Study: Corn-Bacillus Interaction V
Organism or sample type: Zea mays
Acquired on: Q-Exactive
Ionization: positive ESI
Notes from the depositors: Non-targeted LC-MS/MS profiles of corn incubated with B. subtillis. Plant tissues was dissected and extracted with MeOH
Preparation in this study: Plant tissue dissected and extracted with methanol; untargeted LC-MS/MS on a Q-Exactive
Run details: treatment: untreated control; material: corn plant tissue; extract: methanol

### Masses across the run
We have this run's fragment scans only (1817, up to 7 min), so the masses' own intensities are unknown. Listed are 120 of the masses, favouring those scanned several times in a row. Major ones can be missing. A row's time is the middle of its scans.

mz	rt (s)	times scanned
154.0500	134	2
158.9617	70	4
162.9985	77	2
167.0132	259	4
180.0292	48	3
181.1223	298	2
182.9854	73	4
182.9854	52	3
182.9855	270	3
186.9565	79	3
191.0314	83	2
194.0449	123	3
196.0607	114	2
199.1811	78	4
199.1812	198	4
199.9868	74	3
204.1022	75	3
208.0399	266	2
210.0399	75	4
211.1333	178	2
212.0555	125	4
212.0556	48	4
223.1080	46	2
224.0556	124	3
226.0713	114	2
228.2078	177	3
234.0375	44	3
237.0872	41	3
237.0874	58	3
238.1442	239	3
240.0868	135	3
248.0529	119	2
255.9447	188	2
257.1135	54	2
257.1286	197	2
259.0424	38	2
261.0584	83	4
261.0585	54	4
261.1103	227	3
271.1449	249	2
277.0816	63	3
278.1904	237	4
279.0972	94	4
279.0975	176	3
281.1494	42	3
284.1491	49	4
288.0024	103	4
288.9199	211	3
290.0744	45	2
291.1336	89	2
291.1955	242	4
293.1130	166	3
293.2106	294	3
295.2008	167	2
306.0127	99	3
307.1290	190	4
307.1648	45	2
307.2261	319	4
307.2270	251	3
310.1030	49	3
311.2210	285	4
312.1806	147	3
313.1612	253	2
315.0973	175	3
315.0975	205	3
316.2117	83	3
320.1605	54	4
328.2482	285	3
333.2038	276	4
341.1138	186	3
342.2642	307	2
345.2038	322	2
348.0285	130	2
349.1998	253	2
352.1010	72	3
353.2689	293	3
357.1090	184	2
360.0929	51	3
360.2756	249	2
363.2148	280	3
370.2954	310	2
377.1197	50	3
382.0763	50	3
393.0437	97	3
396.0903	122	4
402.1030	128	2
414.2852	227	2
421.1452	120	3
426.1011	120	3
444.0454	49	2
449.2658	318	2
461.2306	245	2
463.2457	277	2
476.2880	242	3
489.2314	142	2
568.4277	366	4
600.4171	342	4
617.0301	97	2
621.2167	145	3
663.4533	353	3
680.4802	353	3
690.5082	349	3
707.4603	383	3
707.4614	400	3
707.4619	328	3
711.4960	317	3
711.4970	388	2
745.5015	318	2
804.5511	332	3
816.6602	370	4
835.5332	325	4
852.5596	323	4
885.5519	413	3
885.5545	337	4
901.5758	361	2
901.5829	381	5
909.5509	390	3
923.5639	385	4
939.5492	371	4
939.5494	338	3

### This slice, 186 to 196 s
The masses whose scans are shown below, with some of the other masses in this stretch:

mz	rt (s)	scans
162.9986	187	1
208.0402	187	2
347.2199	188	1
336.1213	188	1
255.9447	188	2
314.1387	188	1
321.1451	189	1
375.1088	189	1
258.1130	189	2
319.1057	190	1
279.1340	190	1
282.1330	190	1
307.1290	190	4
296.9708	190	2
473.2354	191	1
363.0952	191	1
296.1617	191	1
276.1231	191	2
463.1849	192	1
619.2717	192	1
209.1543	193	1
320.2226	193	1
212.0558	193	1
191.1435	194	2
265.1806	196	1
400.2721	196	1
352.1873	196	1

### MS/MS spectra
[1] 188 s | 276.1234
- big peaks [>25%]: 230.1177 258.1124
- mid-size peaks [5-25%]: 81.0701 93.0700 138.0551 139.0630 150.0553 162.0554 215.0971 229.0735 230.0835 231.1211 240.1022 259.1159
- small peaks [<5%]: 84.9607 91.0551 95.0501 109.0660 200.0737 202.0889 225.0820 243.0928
Ion C15H18NO4+, likely [M+H]+ of C15H17NO4; structure open. Confidence 0.95.
Fragment ions:
- 81.0701 C6H9+
- 91.0551 C7H7+
- 93.0700 C7H9+
- 95.0501 C6H7O+
- 138.0551 C7H8NO2+
- 139.0630 C7H9NO2+•
- 150.0553 C8H8NO2+
- 162.0554 C9H8NO2+
- 229.0735 C13H11NO3+•
- 230.1177 C14H16NO2+ loss of CH2O2
- 240.1022 C15H14NO2+ loss of 2 H2O
- 258.1124 C15H16NO3+ loss of H2O

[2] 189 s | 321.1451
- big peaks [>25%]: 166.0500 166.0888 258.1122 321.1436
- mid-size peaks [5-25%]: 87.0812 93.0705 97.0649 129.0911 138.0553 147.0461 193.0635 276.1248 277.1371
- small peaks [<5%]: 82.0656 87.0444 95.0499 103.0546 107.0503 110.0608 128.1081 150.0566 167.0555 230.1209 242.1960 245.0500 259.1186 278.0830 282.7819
Tentative composition C16H21N2O5+. Confidence 0.62.
Fragment ions:
- 87.0444 C4H7O2+
- 87.0812 C5H11O+
- 93.0705 C7H9+
- 95.0499 C6H7O+
- 97.0649 C6H9O+
- 110.0608 C6H8NO+
- 129.0911 C7H13O2+
- 138.0553 C7H8NO2+
- 166.0500 C8H8NO3+
- 258.1122 C15H16NO3+ loss of CH5NO2
- 321.1436 C16H21N2O5+ (precursor)

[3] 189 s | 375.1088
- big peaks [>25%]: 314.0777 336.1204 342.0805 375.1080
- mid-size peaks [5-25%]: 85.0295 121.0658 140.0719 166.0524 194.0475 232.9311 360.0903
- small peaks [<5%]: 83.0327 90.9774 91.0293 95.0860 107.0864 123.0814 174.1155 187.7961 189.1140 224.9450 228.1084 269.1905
Ion C19H19O8+, likely [M+H]+ of C19H18O8; structure open. Much of the strong signal is not assigned to this ion.

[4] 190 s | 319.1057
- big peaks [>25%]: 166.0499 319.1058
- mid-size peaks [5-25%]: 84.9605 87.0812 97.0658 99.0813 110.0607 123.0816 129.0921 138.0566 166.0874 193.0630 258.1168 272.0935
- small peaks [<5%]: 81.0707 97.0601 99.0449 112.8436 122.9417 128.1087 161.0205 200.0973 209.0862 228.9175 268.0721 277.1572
Low-mass fragments fit 110.0607 C6H8NO+, 99.0813 C6H11O+, 87.0812 C5H11O+, 81.0707 C6H9+. Ranked ion formulas (unconfirmed): C12H20N2O6P+, score 0.10.

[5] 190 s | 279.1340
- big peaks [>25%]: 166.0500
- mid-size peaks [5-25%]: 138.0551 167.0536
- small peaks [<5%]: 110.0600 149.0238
Low-mass fragments fit 138.0551 C7H8NO2+. Ranked ion formulas (unconfirmed): C14H19N2O4+, score 0.39.

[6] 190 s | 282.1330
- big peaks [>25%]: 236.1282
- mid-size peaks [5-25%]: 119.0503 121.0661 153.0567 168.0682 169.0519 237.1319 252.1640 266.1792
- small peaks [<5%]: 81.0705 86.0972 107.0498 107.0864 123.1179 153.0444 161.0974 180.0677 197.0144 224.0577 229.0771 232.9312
Precursor loses CH2O2 to 236.1282. Ranked ion formulas (unconfirmed): C14H20NO5+, score 0.85. The first would be C14H19NO5 as [M+H]+.

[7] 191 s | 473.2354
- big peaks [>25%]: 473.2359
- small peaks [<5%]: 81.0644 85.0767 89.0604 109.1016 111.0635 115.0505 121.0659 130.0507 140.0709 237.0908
Tentative composition C21H38NaO10+. This ion alone may not settle the call.

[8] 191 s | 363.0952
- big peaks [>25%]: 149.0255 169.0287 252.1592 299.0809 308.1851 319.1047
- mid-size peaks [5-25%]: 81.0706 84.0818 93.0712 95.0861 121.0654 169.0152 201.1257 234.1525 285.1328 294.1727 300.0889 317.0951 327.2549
Precursor loses CO2 to 319.1047. Low-mass fragments fit 121.0654 C8H9O+, 95.0861 C7H11+, 81.0706 C6H9+.

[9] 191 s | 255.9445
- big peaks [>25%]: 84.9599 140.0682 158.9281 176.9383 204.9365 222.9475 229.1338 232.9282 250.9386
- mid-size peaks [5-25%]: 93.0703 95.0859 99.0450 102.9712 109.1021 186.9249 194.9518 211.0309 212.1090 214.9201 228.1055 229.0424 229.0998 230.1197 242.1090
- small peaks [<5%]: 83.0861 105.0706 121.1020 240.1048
Likely inorganic or metal-containing ion. Confidence 0.80.

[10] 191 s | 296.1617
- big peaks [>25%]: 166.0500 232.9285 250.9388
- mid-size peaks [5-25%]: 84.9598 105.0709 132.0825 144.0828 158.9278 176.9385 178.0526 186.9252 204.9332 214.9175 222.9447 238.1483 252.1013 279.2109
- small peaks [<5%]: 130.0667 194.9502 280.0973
Likely inorganic or metal-containing ion. Confidence 0.80.

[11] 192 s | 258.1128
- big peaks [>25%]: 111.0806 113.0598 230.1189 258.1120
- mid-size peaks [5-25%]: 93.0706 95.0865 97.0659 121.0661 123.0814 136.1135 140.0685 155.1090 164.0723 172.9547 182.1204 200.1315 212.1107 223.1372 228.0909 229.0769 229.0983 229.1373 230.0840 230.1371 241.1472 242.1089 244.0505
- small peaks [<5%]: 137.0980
Appears at about the same time as scan 1, and the two masses fit one molecule, C15H17NO4, as [M+H]+ there and [M+H-H2O]+ here. The ion is then C15H16NO3+.

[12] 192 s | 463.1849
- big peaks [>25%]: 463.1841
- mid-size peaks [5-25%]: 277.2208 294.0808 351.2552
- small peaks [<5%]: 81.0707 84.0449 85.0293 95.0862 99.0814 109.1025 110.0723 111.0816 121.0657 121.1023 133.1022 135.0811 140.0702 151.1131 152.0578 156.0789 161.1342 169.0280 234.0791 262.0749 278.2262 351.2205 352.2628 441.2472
Tentative composition C24H28N2NaO6+. This ion alone may not settle the call.

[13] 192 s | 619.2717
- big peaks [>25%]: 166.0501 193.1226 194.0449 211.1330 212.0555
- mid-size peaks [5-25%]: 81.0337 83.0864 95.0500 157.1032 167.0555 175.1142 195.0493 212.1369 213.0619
Low-mass fragments fit 95.0500 C6H7O+, 83.0864 C6H11+, 81.0337 C5H5O+.

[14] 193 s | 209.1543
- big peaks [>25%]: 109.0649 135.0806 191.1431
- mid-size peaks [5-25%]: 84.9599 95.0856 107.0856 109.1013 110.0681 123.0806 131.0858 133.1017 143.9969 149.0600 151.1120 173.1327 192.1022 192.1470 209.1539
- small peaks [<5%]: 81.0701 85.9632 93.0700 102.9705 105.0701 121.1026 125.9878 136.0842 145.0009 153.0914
Ion C13H21O2+, likely [M+H]+ of C13H20O2; structure open. Confidence 0.84.
Fragment ions:
- 95.0856 C7H11+
- 107.0856 C8H11+
- 109.0649 C7H9O+
- 109.1013 C8H13+
- 123.0806 C8H11O+ loss of C5H10O
- 131.0858 C10H11+
- 133.1017 C10H13+ loss of C3H8O2
- 135.0806 C9H11O+ loss of C4H10O
- 151.1120 C10H15O+ loss of C3H6O
- 153.0914 C9H13O2+ loss of C4H8
- 173.1327 C13H17+ loss of 2 H2O
- 191.1431 C13H19O+ loss of H2O
- 209.1539 C13H21O2+ (precursor)

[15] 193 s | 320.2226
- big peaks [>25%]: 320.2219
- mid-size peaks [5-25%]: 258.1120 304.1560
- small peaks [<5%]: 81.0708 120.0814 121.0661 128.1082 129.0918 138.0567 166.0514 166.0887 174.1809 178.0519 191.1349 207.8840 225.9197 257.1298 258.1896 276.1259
Tentative composition C19H30NO3+. The call may need more than this one scan.

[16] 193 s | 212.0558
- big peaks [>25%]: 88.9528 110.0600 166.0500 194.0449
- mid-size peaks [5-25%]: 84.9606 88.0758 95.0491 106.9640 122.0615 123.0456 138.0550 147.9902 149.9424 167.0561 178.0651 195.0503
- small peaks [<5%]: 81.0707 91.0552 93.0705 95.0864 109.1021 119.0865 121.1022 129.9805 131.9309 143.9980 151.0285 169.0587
Tentatively DIMBOA, COc1ccc2c(c1)OC(O)C(=O)N2O (C9H9NO5, [M+H]+). Confidence 0.68. Class: Benzoxazines.
Fragment ions:
- 93.0705 C7H9+
- 95.0491 C6H7O+
- 110.0600 C6H8NO+
- 138.0550 C7H8NO2+ loss of C2H2O3
- 166.0500 C8H8NO3+ loss of CH2O2
- 194.0449 C9H8NO4+ loss of H2O
Ranked candidates for C9H9NO5 [M+H]+:
- DIMBOA, COc1ccc2c(c1)OC(O)C(=O)N2O, p=0.68
- N-hydroxy-N-(2-hydroxy-4-methoxyphenyl)-2-oxoacetamide, COc1ccc(N(O)C(=O)C=O)c(O)c1, p=0.05
- 4-hydroxy-7-methoxy-4-oxido-1,4-benzoxazin-4-ium-2-ol, COc1ccc2c(c1)OC(O)=C[N+]2([O-])O, p=0.04
- not listed, p=0.23

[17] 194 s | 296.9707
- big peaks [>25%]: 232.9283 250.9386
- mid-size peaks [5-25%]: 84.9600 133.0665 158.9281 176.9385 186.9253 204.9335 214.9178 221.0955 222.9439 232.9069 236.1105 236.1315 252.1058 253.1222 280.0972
Likely inorganic or metal-containing ion. Confidence 0.80.

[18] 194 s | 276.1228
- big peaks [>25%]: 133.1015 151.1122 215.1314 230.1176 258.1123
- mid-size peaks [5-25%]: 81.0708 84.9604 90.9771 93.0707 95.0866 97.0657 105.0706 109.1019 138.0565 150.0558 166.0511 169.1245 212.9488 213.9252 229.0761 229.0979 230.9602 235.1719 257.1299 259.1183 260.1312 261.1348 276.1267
The ion is C15H18NO4+. Confidence 0.98.
Fragment ions:
- 81.0708 C6H9+
- 93.0707 C7H9+
- 97.0657 C6H9O+
- 105.0706 C8H9+
- 109.1019 C8H13+
- 133.1015 C10H13+
- 150.0558 C8H8NO2+
- 151.1122 C10H15O+
- 215.1314 C14H17NO+•
- 230.1176 C14H16NO2+ loss of CH2O2
- 258.1123 C15H16NO3+ loss of H2O

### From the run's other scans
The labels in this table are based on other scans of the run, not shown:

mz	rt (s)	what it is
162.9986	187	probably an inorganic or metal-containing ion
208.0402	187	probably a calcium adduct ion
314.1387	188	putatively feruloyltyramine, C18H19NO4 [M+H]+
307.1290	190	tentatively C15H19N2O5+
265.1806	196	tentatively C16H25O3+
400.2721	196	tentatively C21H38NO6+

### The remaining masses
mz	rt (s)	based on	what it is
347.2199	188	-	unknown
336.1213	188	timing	probably [M+Na]+ of the molecule that gives 314.1387 (putatively feruloyltyramine)
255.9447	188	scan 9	probably an inorganic or metal-containing ion
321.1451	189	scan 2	tentatively C16H21N2O5+
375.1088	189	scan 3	probably C19H18O8 [M+H]+ (the spectrum may be mixed)
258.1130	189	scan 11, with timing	probably [M+H-H2O]+ of the molecule that gives 276.1231 (C15H17NO4)
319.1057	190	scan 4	unknown
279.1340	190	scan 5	unknown
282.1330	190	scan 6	unknown
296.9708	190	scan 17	probably an inorganic or metal-containing ion
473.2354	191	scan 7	tentatively C21H38NaO10+
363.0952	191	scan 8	unknown
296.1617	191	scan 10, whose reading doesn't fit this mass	unknown
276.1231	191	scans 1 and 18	probably C15H17NO4 [M+H]+
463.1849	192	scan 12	tentatively C24H28N2NaO6+
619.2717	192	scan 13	unknown
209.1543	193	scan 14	probably C13H20O2 [M+H]+
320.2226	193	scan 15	tentatively C19H30NO3+
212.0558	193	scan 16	tentatively DIMBOA, C9H9NO5 [M+H]+
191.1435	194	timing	probably [M+H-H2O]+ of the molecule that gives 209.1543 (C13H20O2)
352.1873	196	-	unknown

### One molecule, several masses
- At 188 s, 2 masses probably come from one molecule, putatively feruloyltyramine (C18H19NO4): 314.1387 [M+H]+ and 336.1213 [M+Na]+.
- At 191 s, 2 masses probably come from one molecule, C15H17NO4: 276.1231 [M+H]+ and 258.1130 [M+H-H2O]+.
- At 193 s, 2 masses probably come from one molecule, C13H20O2: 209.1543 [M+H]+ and 191.1435 [M+H-H2O]+.